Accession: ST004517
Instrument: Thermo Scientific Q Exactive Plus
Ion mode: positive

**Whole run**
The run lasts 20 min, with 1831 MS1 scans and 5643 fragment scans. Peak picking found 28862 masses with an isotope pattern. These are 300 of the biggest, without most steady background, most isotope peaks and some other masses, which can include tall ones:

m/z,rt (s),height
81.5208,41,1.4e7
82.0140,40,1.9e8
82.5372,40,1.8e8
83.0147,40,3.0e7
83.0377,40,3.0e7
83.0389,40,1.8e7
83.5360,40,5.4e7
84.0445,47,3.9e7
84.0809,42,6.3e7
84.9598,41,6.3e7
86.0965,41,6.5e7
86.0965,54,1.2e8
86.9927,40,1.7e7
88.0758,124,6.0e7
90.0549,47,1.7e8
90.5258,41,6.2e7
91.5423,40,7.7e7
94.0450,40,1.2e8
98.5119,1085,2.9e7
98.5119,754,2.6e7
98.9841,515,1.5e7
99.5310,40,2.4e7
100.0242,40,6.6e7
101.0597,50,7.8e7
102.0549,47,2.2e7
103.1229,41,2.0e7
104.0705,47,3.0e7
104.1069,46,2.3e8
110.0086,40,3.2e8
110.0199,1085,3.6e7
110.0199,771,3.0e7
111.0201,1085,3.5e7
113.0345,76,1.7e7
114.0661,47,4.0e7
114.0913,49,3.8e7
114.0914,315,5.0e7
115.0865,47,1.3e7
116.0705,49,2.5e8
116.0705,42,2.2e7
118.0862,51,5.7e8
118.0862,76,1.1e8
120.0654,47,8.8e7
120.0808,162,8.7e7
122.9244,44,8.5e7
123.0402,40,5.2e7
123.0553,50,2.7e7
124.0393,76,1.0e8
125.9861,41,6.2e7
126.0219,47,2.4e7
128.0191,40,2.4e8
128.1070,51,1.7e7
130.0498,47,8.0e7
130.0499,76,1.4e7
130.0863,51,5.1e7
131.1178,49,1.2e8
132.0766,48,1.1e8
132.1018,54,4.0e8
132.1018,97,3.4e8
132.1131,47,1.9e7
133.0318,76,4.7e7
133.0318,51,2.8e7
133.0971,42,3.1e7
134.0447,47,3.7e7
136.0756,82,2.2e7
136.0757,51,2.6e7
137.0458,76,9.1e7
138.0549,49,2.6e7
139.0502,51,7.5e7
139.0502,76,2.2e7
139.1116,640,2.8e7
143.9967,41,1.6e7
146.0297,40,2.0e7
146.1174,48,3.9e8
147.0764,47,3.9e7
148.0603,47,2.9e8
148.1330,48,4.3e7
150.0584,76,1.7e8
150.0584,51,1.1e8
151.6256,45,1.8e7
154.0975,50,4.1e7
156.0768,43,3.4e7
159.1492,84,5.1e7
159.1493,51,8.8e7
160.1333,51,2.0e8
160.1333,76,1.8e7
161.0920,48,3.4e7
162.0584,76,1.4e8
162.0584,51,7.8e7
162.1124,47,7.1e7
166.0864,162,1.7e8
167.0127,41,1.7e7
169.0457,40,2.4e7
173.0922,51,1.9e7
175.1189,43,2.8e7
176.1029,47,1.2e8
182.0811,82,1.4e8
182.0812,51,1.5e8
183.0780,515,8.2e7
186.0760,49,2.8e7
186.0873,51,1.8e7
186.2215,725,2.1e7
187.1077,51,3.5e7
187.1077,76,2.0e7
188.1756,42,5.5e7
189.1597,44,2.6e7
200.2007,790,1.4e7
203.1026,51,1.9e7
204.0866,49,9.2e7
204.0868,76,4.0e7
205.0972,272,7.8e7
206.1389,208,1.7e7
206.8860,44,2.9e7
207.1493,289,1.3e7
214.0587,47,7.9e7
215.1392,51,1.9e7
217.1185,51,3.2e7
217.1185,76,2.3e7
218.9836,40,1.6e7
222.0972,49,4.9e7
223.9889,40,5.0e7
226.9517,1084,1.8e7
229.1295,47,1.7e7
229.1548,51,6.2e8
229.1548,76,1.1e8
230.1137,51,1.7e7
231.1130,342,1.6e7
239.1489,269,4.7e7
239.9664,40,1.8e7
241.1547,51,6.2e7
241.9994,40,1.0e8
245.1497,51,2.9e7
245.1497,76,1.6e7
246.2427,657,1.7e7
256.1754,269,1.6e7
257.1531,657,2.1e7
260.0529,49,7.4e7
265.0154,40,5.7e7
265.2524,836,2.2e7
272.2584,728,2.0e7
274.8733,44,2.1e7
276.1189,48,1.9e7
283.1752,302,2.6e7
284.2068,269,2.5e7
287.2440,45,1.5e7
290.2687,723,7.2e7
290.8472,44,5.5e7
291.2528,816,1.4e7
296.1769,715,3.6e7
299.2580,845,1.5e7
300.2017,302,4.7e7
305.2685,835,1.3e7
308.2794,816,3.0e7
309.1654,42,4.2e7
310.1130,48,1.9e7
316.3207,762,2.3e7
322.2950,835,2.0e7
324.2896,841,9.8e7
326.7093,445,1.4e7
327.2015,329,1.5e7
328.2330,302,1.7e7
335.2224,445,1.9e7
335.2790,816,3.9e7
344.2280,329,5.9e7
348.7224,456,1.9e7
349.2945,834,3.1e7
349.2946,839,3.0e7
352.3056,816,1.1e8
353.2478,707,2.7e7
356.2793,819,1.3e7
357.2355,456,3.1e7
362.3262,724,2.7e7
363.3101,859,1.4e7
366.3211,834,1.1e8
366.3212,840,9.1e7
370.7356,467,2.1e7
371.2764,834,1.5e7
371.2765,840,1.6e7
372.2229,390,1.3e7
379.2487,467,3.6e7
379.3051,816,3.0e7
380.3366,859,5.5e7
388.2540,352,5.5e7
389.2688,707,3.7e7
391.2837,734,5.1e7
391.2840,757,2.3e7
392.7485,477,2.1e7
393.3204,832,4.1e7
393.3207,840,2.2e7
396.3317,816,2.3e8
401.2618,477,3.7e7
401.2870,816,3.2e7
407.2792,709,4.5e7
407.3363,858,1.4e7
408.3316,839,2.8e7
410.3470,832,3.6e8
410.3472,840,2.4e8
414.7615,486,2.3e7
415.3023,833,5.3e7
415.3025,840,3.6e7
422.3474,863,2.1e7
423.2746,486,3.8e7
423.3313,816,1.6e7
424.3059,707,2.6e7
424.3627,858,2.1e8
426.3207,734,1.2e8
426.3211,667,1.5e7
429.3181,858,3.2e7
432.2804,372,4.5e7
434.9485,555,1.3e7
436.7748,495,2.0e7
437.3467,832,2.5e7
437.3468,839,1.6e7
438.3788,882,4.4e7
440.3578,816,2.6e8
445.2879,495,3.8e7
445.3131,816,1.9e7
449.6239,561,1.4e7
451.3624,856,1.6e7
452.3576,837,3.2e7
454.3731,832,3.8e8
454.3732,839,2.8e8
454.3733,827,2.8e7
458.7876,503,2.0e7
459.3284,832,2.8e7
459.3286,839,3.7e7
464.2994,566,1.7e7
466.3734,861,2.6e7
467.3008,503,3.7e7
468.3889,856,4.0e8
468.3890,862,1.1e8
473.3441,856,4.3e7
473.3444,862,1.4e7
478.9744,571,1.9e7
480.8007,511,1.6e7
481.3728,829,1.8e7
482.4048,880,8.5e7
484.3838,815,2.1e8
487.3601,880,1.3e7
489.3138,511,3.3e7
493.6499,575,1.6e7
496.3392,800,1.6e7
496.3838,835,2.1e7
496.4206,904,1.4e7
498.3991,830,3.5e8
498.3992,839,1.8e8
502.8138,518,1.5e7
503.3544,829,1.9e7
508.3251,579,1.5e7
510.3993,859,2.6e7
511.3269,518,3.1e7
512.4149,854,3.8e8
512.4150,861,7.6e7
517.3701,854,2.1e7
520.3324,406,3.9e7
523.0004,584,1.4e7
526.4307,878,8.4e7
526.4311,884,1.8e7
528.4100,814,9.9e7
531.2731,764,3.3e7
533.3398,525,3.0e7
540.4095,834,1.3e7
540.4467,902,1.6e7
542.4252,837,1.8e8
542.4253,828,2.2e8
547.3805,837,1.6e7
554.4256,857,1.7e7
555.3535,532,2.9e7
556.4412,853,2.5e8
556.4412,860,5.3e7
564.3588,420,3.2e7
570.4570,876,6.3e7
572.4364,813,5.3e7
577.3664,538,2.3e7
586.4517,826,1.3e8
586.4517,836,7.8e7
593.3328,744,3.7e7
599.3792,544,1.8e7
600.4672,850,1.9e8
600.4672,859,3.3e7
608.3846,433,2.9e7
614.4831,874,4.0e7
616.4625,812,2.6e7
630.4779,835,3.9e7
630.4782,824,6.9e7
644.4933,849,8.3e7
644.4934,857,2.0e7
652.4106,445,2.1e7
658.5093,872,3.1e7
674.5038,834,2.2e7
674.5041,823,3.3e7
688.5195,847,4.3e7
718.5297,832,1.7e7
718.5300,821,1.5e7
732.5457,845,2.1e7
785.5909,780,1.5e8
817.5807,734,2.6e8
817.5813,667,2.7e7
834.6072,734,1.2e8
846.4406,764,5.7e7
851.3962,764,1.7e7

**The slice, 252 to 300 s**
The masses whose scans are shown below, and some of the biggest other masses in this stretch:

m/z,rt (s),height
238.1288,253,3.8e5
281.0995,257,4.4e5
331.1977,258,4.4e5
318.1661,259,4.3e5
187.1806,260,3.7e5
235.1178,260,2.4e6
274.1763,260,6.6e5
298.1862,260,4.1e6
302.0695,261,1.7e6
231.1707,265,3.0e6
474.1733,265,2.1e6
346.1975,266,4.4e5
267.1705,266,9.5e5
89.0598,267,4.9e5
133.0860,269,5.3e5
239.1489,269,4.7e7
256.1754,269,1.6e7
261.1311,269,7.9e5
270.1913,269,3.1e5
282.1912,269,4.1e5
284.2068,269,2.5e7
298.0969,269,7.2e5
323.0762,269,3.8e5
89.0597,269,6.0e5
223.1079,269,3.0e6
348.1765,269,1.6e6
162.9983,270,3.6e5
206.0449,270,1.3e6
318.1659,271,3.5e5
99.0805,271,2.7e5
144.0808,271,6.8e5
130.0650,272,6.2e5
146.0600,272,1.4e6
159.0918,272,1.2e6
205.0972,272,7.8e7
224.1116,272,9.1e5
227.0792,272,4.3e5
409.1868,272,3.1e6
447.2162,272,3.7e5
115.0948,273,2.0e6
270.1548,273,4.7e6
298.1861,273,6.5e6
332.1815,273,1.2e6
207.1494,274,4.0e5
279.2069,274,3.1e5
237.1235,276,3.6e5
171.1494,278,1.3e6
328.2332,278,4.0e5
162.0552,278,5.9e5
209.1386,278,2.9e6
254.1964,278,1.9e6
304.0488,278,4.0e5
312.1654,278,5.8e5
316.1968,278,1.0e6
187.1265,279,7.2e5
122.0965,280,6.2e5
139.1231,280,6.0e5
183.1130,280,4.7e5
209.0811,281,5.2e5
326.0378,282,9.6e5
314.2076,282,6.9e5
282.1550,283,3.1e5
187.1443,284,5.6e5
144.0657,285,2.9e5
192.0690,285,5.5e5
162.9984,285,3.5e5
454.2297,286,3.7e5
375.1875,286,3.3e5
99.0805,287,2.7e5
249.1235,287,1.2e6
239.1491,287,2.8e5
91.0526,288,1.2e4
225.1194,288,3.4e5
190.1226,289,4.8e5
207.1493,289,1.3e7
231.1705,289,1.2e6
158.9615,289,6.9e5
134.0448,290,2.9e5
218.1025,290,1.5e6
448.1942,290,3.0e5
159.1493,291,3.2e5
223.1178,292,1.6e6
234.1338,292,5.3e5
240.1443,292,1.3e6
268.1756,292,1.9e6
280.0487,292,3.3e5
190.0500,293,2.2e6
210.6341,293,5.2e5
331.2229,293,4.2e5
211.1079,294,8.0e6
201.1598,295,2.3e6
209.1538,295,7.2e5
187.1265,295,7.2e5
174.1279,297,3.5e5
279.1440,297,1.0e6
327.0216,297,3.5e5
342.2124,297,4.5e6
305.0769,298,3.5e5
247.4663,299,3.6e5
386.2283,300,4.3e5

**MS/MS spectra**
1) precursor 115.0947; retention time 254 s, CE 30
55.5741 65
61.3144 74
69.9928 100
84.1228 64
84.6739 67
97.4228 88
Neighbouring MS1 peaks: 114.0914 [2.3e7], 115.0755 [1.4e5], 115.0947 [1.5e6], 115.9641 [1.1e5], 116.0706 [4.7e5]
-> Best ion formula, uncertain: C6H12NO+. The selected precursor is its M+1 isotope peak.

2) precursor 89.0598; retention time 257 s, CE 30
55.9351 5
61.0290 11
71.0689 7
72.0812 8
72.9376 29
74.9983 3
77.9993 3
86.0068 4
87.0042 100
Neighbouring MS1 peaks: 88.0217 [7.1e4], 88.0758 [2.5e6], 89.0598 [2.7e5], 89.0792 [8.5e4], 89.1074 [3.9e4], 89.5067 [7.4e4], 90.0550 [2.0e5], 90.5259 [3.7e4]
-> Composition C4H9O2+; not identified further. A better scan would help confirm this. Some main peaks are unassigned, so the spectrum may be mixed.

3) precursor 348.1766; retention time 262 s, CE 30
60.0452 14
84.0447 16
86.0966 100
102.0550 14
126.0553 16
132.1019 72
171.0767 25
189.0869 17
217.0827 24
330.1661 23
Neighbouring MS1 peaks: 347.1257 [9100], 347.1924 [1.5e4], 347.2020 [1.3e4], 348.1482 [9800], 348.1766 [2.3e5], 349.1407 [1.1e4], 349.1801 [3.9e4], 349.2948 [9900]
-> Tentatively Ser-Glu-Ile, CCC(C)C(NC(=O)C(CCC(=O)O)NC(=O)C(N)CO)C(=O)O or a related isomer (C14H25N3O7, [M+H]+).
Structure candidates for C14H25N3O7 [M+H]+, most likely first: 0.11 Ser-Glu-Ile, CCC(C)C(NC(=O)C(CCC(=O)O)NC(=O)C(N)CO)C(=O)O; 0.11 Ser-Glu-Leu, CC(C)CC(NC(=O)C(CCC(=O)O)NC(=O)C(N)CO)C(=O)O; 0.78 something else
Assigned peaks: 330.1661 C14H24N3O6+ loss of H2O; 217.0827 C8H13N2O5+; 189.0869 C7H13N2O4+; 171.0767 C7H11N2O3+; 132.1019 C6H14NO2+; 126.0553 C6H8NO2+; 102.0550 C4H8NO2+; 86.0966 C5H12N+; 84.0447 C4H6NO+; 60.0452 C2H6NO+

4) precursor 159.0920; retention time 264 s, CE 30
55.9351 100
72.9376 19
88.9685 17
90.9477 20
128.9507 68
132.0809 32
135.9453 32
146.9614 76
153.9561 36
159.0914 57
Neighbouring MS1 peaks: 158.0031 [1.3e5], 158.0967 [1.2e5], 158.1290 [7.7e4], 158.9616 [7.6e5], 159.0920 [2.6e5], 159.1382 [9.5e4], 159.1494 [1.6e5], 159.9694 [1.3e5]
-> Likely inorganic or metal-containing ion. The spectrum may be mixed.

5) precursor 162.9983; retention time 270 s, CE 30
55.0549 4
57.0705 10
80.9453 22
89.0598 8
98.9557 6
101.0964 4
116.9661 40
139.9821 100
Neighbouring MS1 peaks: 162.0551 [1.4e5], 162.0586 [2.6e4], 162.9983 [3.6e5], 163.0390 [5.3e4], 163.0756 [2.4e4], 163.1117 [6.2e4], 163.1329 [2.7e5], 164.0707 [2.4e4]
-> Likely inorganic or metal-containing ion. The spectrum may be mixed.

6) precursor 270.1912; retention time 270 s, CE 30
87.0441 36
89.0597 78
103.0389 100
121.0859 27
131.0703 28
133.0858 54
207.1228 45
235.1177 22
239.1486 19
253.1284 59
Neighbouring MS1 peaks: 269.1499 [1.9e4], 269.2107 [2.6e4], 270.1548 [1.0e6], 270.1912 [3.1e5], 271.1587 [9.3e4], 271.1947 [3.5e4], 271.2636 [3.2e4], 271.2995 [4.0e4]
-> Best ion formula, uncertain: C12H24N5O2+. A better scan would help confirm this. The spectrum may be mixed.

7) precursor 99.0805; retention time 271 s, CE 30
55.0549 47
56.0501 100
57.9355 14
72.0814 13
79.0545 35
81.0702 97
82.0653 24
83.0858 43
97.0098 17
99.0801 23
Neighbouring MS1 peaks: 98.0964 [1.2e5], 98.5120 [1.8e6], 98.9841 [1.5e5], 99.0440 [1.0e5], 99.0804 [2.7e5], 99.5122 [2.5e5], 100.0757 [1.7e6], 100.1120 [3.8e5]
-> C6H11O+; most likely C6H10O as [M+H]+. No structure assigned. The spectrum may be mixed.

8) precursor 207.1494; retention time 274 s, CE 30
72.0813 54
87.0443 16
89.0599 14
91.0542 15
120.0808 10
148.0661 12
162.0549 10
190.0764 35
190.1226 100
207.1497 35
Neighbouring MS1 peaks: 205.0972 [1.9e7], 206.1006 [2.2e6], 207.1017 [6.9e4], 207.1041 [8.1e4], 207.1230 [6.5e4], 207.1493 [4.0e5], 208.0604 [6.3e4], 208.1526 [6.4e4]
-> C12H19N2O+; most likely C12H18N2O as [M+H]+. No structure assigned.
Structure candidates for C12H18N2O [M+H]+, most likely first: 0.11 N-(4-aminobutyl)-2-phenylacetamide, NCCCCNC(=O)Cc1ccccc1 (in silico); 0.05 N-(2-amino-2-methylpropyl)-2-phenylacetamide, CC(C)(N)CNC(=O)Cc1ccccc1; 0.84 something else
Assigned peaks: 207.1497 precursor; 190.1226 C12H16NO+ loss of NH3; 120.0808 C8H10N+ loss of C4H9NO; 91.0542 C7H7+; 72.0813 C4H10N+

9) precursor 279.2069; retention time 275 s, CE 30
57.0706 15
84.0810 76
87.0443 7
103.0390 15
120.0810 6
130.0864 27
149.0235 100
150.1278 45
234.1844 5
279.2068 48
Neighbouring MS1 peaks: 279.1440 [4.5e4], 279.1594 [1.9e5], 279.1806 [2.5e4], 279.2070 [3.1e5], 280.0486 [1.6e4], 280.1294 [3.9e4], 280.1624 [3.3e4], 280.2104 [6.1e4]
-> Best ion formula, uncertain: C16H27N2O2+.
Assigned peaks: 279.2068 precursor; 234.1844 C15H24NO+ loss of CH3NO; 150.1278 C10H16N+; 130.0864 C6H12NO2+; 120.0810 C8H10N+; 87.0443 C4H7O2+; 84.0810 C5H10N+; 57.0706 C4H9+

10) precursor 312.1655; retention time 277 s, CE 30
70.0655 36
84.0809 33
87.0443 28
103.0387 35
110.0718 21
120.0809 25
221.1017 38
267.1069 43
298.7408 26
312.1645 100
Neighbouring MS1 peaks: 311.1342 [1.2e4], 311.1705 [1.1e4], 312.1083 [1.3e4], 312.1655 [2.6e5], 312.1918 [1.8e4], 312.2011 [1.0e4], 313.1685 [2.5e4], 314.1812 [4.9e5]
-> Best ion formula, uncertain: C12H26NO8+. This spectrum alone may not be enough to confirm it.
Assigned peaks: 312.1645 precursor; 267.1069 C10H19O8+ loss of C2H7N; 221.1017 C9H17O6+ loss of C3H9NO2; 103.0387 C4H7O3+; 87.0443 C4H7O2+

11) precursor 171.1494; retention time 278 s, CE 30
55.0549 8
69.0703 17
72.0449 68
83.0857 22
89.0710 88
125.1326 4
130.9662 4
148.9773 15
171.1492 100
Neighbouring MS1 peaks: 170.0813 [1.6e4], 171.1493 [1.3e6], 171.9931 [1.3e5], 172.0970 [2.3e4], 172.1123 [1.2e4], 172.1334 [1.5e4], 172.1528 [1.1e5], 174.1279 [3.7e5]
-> C9H19N2O+; most likely C9H18N2O as [M+H]+. No structure assigned.
Structure candidates for C9H18N2O [M+H]+, most likely first: 0.28 3-Cyclohexyl-1,1-dimethylurea, CN(C)C(=O)NC1CCCCC1; 0.72 something else
Assigned peaks: 171.1492 precursor; 89.0710 C3H9N2O+ loss of C6H10; 83.0857 C6H11+ loss of C3H8N2O; 72.0449 C3H6NO+ loss of C6H13N; 69.0703 C5H9+; 55.0549 C4H7+

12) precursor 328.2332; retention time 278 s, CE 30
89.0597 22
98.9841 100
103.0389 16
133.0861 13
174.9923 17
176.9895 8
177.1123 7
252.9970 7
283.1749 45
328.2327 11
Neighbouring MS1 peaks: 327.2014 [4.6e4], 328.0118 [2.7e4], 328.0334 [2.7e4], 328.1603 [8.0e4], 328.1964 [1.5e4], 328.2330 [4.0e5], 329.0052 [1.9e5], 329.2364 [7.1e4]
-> Best ion formula, uncertain: C14H34NO7+. This spectrum alone may not be enough to confirm it. Some main peaks are unassigned, so the spectrum may be mixed.

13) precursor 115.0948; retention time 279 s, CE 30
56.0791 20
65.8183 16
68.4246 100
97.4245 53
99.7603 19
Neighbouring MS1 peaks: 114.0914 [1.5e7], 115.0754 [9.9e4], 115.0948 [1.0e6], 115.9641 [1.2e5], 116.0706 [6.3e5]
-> Best ion formula, uncertain: C6H12NO+. The selected precursor is its M+1 isotope peak.

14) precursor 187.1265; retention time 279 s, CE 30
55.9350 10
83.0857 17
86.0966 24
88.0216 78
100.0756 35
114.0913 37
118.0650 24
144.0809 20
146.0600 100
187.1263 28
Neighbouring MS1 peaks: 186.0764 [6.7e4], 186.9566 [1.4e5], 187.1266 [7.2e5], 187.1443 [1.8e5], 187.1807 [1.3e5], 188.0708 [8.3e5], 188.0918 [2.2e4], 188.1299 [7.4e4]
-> Composition C9H19N2S+; not identified further. A better scan would help confirm this. Some main peaks are unassigned, so the spectrum may be mixed.

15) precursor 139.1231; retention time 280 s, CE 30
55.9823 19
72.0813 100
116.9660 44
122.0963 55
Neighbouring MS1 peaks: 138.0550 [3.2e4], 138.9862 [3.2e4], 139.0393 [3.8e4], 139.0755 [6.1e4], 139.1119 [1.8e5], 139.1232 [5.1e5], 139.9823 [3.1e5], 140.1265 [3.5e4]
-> Composition C8H15N2+; not identified further. May be an in-source fragment.
Assigned peaks: 122.0963 C8H12N+ loss of NH3; 72.0813 C4H10N+ loss of C4H5N

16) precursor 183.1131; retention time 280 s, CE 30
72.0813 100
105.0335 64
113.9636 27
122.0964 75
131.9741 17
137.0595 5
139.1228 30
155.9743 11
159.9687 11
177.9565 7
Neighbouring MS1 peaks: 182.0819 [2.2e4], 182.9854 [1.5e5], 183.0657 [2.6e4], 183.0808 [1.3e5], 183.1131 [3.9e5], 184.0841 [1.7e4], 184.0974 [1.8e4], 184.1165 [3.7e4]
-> Composition C9H15N2O2+; not identified further. This ion alone may not settle the call.
Assigned peaks: 139.1228 C8H15N2+ loss of CO2; 137.0595 C8H9O2+ loss of CH6N2; 122.0964 C8H12N+ loss of CH3NO2; 105.0335 C7H5O+; 72.0813 C4H10N+

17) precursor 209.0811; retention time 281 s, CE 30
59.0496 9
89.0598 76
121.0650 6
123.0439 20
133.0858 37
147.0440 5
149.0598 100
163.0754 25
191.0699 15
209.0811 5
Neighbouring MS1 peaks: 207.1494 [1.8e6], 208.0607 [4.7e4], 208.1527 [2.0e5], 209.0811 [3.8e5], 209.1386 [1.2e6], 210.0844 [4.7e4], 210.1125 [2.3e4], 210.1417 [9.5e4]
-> C11H13O4+; most likely C11H12O4 as [M+H]+. No structure assigned. The spectrum may be mixed.
Assigned peaks: 209.0811 precursor; 191.0699 C11H11O3+ loss of H2O; 163.0754 C10H11O2+ loss of CH2O2; 149.0598 C9H9O2+ loss of C2H4O2; 147.0440 C9H7O2+ loss of C2H6O2; 123.0439 C7H7O2+ loss of C4H6O2; 121.0650 C8H9O+ loss of C3H4O3; 89.0598 C4H9O2+; 59.0496 C3H7O+

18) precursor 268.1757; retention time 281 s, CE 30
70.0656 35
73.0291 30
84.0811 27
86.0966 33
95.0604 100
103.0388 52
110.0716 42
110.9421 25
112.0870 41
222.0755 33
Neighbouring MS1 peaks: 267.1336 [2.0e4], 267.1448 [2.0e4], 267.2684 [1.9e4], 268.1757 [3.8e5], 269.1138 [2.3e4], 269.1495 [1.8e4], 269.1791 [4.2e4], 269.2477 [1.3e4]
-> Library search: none. No confident formula. By mass alone: 112.0870 C5H10N3+, 110.0716 C5H8N3+, 95.0604 C5H7N2+, 86.0966 C5H12N+.

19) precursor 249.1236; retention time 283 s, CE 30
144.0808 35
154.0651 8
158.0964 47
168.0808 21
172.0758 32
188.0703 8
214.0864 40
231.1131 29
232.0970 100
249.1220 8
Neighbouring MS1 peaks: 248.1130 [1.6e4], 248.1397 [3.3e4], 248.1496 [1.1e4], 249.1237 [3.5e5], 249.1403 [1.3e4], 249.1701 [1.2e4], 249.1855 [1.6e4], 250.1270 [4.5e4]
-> C13H17N2O3+; most likely C13H16N2O3 as [M+H]+. No structure assigned.
Structure candidates for C13H16N2O3 [M+H]+, most likely first: 0.19 2-amino-3-[2-(2-hydroxyethyl)-1H-indol-3-yl]propanoic acid, NC(Cc1c(CCO)[nH]c2ccccc12)C(=O)O; 0.03 NC(CC12OCCC1Nc1ccccc12)C(=O)O; 0.03 NC(CC12CCOC1Nc1ccccc12)C(=O)O; 0.75 something else
Assigned peaks: 249.1220 precursor; 232.0970 C13H14NO3+ loss of NH3; 231.1131 C13H15N2O2+ loss of H2O; 214.0864 C13H12NO2+ loss of H2O + NH3; 188.0703 C11H10NO2+ loss of C2H7NO; 172.0758 C11H10NO+ loss of C2H7NO2; 168.0808 C12H10N+; 158.0964 C11H12N+ loss of C2H5NO3; 154.0651 C11H8N+; 144.0808 C10H10N+

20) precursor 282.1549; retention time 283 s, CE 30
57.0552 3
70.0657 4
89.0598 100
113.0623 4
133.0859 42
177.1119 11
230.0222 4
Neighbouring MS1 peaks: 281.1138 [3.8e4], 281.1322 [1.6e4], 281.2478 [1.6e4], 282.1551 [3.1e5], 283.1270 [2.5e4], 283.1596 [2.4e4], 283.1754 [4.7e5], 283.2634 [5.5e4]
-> Composition C11H24NO7+; not identified further.
Assigned peaks: 177.1119 C8H17O4+; 89.0598 C4H9O2+; 70.0657 C4H8N+

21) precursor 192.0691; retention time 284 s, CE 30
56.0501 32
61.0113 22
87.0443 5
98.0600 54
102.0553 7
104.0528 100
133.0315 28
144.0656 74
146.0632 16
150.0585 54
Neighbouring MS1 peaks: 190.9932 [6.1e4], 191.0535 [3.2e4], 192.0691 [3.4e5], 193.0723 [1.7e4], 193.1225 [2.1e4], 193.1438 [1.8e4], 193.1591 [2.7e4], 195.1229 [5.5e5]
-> [M+H]+ of N-acetyl-dl-methionine (C7H13NO3S); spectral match. CSCCC(NC(C)=O)C(=O)O Ambiguous: CCCC(=O)NC(CS)C(=O)O fits too.
Assigned peaks: 150.0585 C5H12NO2S+ loss of C2H2O; 146.0632 C6H12NOS+ loss of CH2O2; 144.0656 C6H10NO3+ loss of CH4S; 133.0315 C5H9O2S+ loss of C2H5NO; 104.0528 C4H10NS+ loss of C3H4O3; 102.0553 C4H8NO2+ loss of C3H6OS; 98.0600 C5H8NO+ loss of C2H6O2S; 61.0113 C2H5S+; 56.0501 C3H6N+

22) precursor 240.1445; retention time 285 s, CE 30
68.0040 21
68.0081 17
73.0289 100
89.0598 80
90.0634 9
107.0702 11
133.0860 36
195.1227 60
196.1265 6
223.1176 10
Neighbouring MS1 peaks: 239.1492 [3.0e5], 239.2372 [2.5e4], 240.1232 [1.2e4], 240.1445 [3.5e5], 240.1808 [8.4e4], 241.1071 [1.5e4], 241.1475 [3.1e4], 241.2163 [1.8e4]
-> Composition C9H22NO6+; not identified further. Likely class: Carboxylic acids and derivatives.
Assigned peaks: 223.1176 C9H19O6+ loss of NH3; 195.1227 C8H19O5+ loss of CH3NO; 107.0702 C4H11O3+; 89.0598 C4H9O2+; 73.0289 C3H5O2+

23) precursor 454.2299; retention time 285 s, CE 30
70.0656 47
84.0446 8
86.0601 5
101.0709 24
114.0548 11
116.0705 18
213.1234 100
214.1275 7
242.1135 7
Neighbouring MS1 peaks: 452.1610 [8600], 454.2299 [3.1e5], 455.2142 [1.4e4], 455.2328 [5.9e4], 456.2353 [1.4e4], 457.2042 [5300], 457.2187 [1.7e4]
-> Composition C20H32N5O7+; not identified further.
Assigned peaks: 242.1135 C10H16N3O4+; 213.1234 C10H17N2O3+; 116.0705 C5H10NO2+; 114.0548 C5H8NO2+; 101.0709 C4H9N2O+; 86.0601 C4H8NO+; 84.0446 C4H6NO+; 70.0656 C4H8N+

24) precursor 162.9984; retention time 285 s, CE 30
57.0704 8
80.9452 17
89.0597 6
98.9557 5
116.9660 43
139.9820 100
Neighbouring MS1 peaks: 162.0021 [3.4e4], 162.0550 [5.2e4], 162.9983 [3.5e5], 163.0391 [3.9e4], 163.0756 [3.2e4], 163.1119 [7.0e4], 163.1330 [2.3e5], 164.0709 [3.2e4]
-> Likely inorganic or metal-containing ion. The spectrum may be mixed.

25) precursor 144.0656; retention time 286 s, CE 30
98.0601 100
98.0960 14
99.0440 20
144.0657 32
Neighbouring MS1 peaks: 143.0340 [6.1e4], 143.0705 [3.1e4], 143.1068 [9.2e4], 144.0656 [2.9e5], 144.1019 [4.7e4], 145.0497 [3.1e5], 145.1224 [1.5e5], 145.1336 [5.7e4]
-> Comes out with scan 21, whose fragments include this mass, so it may be a piece broken off in the ion source. Going by this scan only: Composition C6H10NO3+; not identified further. May be an in-source fragment.
Assigned peaks: 144.0657 precursor; 99.0440 C5H7O2+ loss of CH3NO; 98.0601 C5H8NO+ loss of CH2O2

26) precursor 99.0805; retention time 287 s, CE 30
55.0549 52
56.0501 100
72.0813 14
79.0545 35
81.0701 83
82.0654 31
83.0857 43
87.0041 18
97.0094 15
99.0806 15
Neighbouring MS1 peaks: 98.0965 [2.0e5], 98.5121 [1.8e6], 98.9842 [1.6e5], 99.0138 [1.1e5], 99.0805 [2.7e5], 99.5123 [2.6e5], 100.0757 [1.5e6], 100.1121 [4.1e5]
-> C6H11O+; most likely C6H10O as [M+H]+. No structure assigned. The spectrum may be mixed.

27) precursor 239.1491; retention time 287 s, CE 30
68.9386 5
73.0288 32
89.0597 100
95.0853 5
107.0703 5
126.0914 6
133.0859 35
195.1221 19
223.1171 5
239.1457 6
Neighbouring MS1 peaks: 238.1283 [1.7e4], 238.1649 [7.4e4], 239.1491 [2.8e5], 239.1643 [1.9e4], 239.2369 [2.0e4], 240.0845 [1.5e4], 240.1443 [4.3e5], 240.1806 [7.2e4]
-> [M+H]+ of C10H22O6, probably pentaethylene glycol, OCCOCCOCCOCCOCCO.
Structure candidates for C10H22O6 [M+H]+, most likely first: 0.87 pentaethylene glycol, OCCOCCOCCOCCOCCO; 0.13 something else
Assigned peaks: 223.1171 C9H19O6+ loss of CH4; 195.1221 C8H19O5+ loss of C2H4O; 107.0703 C4H11O3+ (*OCCOCCO); 95.0853 C7H11+; 89.0597 C4H9O2+ (*CCOCCO); 73.0288 C3H5O2+

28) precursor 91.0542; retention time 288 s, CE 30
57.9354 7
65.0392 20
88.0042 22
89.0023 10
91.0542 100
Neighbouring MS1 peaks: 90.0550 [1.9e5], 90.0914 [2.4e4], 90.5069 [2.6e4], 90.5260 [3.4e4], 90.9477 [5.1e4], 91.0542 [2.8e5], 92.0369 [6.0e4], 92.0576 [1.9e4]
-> Best ion formula, uncertain: C7H7+. A better scan would help confirm this.

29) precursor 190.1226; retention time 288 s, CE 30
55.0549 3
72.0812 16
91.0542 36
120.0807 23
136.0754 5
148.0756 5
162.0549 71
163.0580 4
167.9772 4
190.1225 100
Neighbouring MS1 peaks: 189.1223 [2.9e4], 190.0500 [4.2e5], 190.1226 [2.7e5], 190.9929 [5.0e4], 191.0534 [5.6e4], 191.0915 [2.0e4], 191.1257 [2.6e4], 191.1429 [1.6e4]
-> Best ion formula, uncertain: C12H16NO+. The spectrum may be mixed.
Assigned peaks: 190.1225 precursor; 148.0756 C9H10NO+ loss of C3H6; 136.0754 C8H10NO+ loss of C4H6; 120.0807 C8H10N+ loss of C4H6O; 91.0542 C7H7+ loss of C5H9NO; 72.0812 C4H10N+; 55.0549 C4H7+

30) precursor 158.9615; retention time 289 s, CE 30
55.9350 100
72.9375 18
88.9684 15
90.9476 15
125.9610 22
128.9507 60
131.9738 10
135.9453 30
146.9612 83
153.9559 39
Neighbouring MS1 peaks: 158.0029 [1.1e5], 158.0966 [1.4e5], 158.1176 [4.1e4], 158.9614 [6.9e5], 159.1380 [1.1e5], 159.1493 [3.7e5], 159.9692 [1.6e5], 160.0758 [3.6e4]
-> Likely salt cluster ion.

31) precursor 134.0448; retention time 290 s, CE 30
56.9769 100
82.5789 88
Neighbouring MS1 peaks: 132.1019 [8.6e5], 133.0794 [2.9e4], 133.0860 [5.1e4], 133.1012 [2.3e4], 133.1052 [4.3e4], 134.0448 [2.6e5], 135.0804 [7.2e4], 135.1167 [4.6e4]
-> Composition C4H8NO4+; not identified further. May be an in-source fragment. Some main peaks are unassigned, so the spectrum may be mixed.

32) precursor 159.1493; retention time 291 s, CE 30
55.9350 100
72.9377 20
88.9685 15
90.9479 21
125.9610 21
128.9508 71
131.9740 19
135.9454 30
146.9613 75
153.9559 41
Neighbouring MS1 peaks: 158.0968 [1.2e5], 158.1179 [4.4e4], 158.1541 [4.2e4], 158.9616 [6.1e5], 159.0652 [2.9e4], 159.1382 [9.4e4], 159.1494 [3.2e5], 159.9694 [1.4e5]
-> Likely inorganic or metal-containing ion. The spectrum may be mixed.

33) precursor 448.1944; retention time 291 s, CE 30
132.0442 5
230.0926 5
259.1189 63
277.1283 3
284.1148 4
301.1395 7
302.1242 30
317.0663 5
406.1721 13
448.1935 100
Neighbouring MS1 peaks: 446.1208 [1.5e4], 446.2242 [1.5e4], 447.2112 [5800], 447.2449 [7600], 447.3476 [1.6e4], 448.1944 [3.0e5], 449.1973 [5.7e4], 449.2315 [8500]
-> Tentatively NC1=NC2NCC(CNc3ccc(C(=O)NC(CCC(=O)O)C(=O)O)cc3)NC2C(=O)N1 (C19H25N7O6, [M+H]+).
Structure candidates for C19H25N7O6 [M+H]+, most likely first: 0.57 NC1=NC2NCC(CNc3ccc(C(=O)NC(CCC(=O)O)C(=O)O)cc3)NC2C(=O)N1; 0.43 something else
Assigned peaks: 448.1935 precursor; 406.1721 C18H24N5O6+ loss of CH2N2; 302.1242 C14H16N5O3+; 301.1395 C13H21N2O6+; 284.1148 C14H14N5O2+; 259.1189 C13H15N4O2+; 230.0926 C12H12N3O2+; 132.0442 C8H6NO+

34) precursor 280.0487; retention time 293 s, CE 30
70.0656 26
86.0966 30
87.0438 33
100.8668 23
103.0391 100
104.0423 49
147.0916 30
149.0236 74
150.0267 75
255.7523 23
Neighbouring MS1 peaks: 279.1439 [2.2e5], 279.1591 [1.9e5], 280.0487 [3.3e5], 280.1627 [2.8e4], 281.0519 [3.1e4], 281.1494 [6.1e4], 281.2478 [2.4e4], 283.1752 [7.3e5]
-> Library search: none. No confident formula. By mass alone: 147.0916 C9H11N2+, 103.0391 C4H7O3+, 87.0438 C4H7O2+, 86.0966 C5H12N+, 70.0656 C4H8N+.

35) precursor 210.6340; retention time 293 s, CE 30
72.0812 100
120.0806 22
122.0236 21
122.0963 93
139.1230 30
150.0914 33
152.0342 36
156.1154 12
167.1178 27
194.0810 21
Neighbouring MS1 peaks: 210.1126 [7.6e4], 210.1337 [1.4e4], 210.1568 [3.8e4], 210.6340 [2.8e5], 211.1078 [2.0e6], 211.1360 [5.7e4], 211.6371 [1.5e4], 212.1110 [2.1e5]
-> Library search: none. No confident formula. The spectrum may be mixed.

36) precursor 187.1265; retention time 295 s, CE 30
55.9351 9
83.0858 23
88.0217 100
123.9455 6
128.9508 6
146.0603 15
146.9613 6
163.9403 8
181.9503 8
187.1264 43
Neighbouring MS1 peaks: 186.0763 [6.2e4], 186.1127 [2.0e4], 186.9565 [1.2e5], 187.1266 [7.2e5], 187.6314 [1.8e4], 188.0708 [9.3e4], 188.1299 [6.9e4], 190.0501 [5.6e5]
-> Tentatively 3-cyclohexyl-1,1-dimethylthiourea, CN(C)C(=S)NC1CCCCC1 or a related isomer (C9H18N2S, [M+H]+).
Structure candidates for C9H18N2S [M+H]+, most likely first: 0.46 3-cyclohexyl-1,1-dimethylthiourea, CN(C)C(=S)NC1CCCCC1; 0.54 something else
Assigned peaks: 187.1264 precursor; 88.0217 C3H6NS+ loss of C6H13N; 83.0858 C6H11+

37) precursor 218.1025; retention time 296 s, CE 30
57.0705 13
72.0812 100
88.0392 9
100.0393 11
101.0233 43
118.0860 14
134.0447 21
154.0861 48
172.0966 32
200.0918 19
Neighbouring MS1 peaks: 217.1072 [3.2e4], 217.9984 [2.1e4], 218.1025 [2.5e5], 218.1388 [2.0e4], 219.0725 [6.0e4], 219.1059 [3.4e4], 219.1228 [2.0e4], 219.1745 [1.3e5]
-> [M+H]+ of C9H15NO5, probably 2-(3-carboxypropanoylamino)-3-methylbutanoic acid, CC(C)C(NC(=O)CCC(=O)O)C(=O)O.
Structure candidates for C9H15NO5 [M+H]+, most likely first: 0.71 2-(3-carboxypropanoylamino)-3-methylbutanoic acid, CC(C)C(NC(=O)CCC(=O)O)C(=O)O; 0.29 something else
Assigned peaks: 200.0918 C9H14NO4+ loss of H2O; 172.0966 C8H14NO3+ loss of CH2O2; 154.0861 C8H12NO2+ loss of CH2O2 + H2O; 134.0447 C4H8NO4+ loss of C5H8O; 118.0860 C5H12NO2+ (*NC(C(=O)O)C(C)C); 101.0233 C4H5O3+ (*C(=O)CCC(=O)O); 100.0393 C4H6NO2+; 88.0392 C3H6NO2+; 72.0812 C4H10N+ valine immonium; 57.0705 C4H9+

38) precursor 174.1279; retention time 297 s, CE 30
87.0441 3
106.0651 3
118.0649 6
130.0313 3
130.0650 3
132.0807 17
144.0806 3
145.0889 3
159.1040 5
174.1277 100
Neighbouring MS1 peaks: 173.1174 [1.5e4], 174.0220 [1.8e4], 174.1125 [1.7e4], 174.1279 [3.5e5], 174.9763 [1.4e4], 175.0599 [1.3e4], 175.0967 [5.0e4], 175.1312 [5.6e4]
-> Tentatively 2,2,4-Trimethyl-1,2-dihydroquinoline, CC1=CC(C)(C)Nc2ccccc21 (C12H15N, [M+H]+).
Structure candidates for C12H15N [M+H]+, most likely first: 0.62 2,2,4-Trimethyl-1,2-dihydroquinoline, CC1=CC(C)(C)Nc2ccccc21; 0.38 something else
Assigned peaks: 174.1277 precursor; 159.1040 C11H13N+•; 145.0889 C10H11N+•; 144.0806 C10H10N+ loss of C2H6; 132.0807 C9H10N+ loss of C3H6; 130.0650 C9H8N+ loss of C3H8; 118.0649 C8H8N+ loss of C4H8; 106.0651 C7H8N+ loss of C5H8

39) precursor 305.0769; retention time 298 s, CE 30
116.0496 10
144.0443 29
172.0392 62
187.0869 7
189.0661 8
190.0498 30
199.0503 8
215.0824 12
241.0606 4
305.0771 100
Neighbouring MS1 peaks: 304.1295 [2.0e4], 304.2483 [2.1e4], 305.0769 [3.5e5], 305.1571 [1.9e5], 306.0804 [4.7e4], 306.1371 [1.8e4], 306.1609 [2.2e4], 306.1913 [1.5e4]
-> Tentatively 2-(2-oxo-1,2-dihydroquinoline-4-carboxamido)succinic acid, O=C(O)CC(NC(=O)c1cc(O)nc2ccccc12)C(=O)O or a related isomer (C14H12N2O6, [M+H]+). Likely class: Carboxylic acids and derivatives.
Structure candidates for C14H12N2O6 [M+H]+, most likely first: 0.30 2-(2-oxo-1,2-dihydroquinoline-4-carboxamido)succinic acid, O=C(O)CC(NC(=O)c1cc(O)nc2ccccc12)C(=O)O; 0.70 something else
Assigned peaks: 305.0771 precursor; 241.0606 C13H9N2O3+ loss of CH2O2 + H2O; 215.0824 C12H11N2O2+ loss of C2H2O4; 199.0503 C11H7N2O2+; 190.0498 C10H8NO3+; 189.0661 C10H9N2O2+; 187.0869 C11H11N2O+; 172.0392 C10H6NO2+; 144.0443 C9H6NO+; 116.0496 C8H6N+

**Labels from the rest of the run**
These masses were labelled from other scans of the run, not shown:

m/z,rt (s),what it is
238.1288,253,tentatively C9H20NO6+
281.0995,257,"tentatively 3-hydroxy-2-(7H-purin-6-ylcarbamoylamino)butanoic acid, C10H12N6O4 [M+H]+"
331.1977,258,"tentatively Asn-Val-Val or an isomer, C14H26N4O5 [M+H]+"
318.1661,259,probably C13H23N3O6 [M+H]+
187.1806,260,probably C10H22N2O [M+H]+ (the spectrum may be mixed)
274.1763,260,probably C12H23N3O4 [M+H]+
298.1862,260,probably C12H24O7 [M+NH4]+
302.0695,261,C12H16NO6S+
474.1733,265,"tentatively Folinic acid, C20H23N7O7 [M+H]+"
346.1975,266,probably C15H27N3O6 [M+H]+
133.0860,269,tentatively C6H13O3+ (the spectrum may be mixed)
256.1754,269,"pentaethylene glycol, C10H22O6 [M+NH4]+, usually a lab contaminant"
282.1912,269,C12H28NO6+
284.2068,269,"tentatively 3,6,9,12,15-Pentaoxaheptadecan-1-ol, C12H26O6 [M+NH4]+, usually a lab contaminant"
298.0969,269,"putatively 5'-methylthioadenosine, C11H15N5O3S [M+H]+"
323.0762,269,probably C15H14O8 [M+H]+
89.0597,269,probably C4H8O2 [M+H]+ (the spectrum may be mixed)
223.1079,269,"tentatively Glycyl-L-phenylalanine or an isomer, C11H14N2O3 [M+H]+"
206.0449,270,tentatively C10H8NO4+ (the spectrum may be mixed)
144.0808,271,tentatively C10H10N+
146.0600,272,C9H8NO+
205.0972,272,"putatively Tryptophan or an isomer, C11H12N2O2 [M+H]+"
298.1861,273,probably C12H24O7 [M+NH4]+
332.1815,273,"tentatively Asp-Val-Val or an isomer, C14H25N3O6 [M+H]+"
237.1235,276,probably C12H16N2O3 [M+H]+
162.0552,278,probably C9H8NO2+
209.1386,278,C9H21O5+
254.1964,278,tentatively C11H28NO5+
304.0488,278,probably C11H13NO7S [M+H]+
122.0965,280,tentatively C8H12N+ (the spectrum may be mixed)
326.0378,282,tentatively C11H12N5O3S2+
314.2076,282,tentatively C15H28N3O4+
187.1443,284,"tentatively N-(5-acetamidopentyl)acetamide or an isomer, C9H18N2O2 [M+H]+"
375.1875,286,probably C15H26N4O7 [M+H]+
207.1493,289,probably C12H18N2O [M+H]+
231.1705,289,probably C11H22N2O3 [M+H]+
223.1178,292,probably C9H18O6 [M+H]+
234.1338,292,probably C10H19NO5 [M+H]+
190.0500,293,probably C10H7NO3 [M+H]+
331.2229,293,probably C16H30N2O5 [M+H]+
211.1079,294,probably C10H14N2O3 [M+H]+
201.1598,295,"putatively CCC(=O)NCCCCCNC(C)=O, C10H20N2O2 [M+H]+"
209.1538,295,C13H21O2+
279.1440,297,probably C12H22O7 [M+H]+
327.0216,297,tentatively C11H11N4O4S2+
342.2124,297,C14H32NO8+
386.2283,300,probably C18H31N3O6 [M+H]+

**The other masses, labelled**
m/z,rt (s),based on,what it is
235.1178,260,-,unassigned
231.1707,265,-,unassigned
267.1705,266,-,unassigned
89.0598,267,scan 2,probably C4H9O2+ (the spectrum may be mixed)
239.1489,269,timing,"probably [M+H]+ of the molecule that gives 256.1754 (pentaethylene glycol), usually a lab contaminant"
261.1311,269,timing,"probably [M+Na]+ of the molecule that gives 256.1754 (pentaethylene glycol), usually a lab contaminant"
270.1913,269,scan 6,tentatively C12H24N5O2+ (the spectrum may be mixed)
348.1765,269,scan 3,"tentatively Ser-Glu-Ile or an isomer, C14H25N3O7 [M+H]+"
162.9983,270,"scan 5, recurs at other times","probably an inorganic or metal-containing ion (perhaps background, or a peak's tail)"
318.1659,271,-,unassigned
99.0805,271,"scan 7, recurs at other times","probably C6H10O [M+H]+ (the spectrum may be mixed) (perhaps background, or a peak's tail)"
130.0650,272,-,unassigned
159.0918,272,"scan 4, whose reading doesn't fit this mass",unassigned
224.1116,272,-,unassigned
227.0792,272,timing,probably [M+Na]+ of the molecule that gives 205.0972 (putatively Tryptophan or an isomer)
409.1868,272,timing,probably [2M+H]+ of the molecule that gives 205.0972 (putatively Tryptophan or an isomer)
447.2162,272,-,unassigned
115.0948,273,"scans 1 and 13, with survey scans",probably an isotope peak of 114.0914
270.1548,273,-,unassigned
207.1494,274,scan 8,probably C12H18N2O [M+H]+
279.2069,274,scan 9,tentatively C16H27N2O2+
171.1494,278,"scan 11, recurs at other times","probably C9H18N2O [M+H]+ (perhaps background, or a peak's tail)"
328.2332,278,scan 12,tentatively C14H34NO7+ (the spectrum may be mixed)
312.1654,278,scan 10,tentatively C12H26NO8+
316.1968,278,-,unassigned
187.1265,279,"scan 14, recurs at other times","probably C9H19N2S+ (the spectrum may be mixed) (perhaps background, or a peak's tail)"
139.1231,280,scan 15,C8H15N2+
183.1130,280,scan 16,probably C9H15N2O2+
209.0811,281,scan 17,probably C11H12O4 [M+H]+ (the spectrum may be mixed)
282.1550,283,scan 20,C11H24NO7+
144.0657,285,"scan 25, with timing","C6H10NO3+, probably an in-source fragment of the molecule that gives 192.0690 (putatively N-acetyl-dl-methionine or an isomer)"
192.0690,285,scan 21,"putatively N-acetyl-dl-methionine or an isomer, C7H13NO3S [M+H]+"
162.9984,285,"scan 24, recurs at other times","probably an inorganic or metal-containing ion (perhaps background, or a peak's tail)"
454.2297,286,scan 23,C20H32N5O7+
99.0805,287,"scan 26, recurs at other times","probably C6H10O [M+H]+ (the spectrum may be mixed) (perhaps background, or a peak's tail)"
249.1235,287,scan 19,probably C13H16N2O3 [M+H]+
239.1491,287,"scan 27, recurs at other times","likely pentaethylene glycol, C10H22O6 [M+H]+, usually a lab contaminant (perhaps background, or a peak's tail)"
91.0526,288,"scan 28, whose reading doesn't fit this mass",unassigned
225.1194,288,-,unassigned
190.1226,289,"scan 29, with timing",probably [M+H-NH3]+ of the molecule that gives 207.1493 (C12H18N2O)
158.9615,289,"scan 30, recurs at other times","probably a salt cluster ion (perhaps background, or a peak's tail)"
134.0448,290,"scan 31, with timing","C4H8NO4+, probably an in-source fragment of the molecule that gives 218.1025 (C9H15NO5)"
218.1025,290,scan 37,"likely 2-(3-carboxypropanoylamino)-3-methylbutanoic acid, C9H15NO5 [M+H]+"
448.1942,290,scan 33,"tentatively NC1=NC2NCC(CNc3ccc(C(=O)NC(CCC(=O)O)C(=O)O)cc3)NC2C(=O)N1, C19H25N7O6 [M+H]+"
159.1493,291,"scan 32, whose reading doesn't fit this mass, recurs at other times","unassigned (perhaps background, or a peak's tail)"
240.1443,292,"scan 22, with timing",probably [M+NH4]+ of the molecule that gives 223.1178 (C9H18O6)
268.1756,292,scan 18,unassigned
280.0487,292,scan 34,unassigned
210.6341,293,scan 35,unassigned
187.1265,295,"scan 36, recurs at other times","tentatively 3-cyclohexyl-1,1-dimethylthiourea or an isomer, C9H18N2S [M+H]+ (perhaps background, or a peak's tail)"
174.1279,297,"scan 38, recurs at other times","tentatively 2,2,4-Trimethyl-1,2-dihydroquinoline, C12H15N [M+H]+, usually a lab contaminant (perhaps background, or a peak's tail)"
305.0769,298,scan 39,"tentatively 2-(2-oxo-1,2-dihydroquinoline-4-carboxamido)succinic acid or an isomer, C14H12N2O6 [M+H]+"
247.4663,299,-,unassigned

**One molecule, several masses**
- At 269 s, 3 masses probably come from one molecule, pentaethylene glycol (C10H22O6), usually a lab contaminant: 256.1754 [M+NH4]+, 239.1489 [M+H]+ and 261.1311 [M+Na]+.
- At 272 s, 3 masses probably come from one molecule, putatively Tryptophan or an isomer (C11H12N2O2): 205.0972 [M+H]+, 227.0792 [M+Na]+ and 409.1868 [2M+H]+.
- At 285 s, 2 masses probably come from one molecule, putatively N-acetyl-dl-methionine or an isomer (C7H13NO3S): 192.0690 [M+H]+ and 144.0657 fragment.
- At 289 s, 2 masses probably come from one molecule, C12H18N2O: 207.1493 [M+H]+ and 190.1226 [M+H-NH3]+.
- At 290 s, 2 masses probably come from one molecule, likely 2-(3-carboxypropanoylamino)-3-methylbutanoic acid (C9H15NO5): 218.1025 [M+H]+ and 134.0448 fragment.
- At 292 s, 2 masses probably come from one molecule, C9H18O6: 223.1178 [M+H]+ and 240.1443 [M+NH4]+.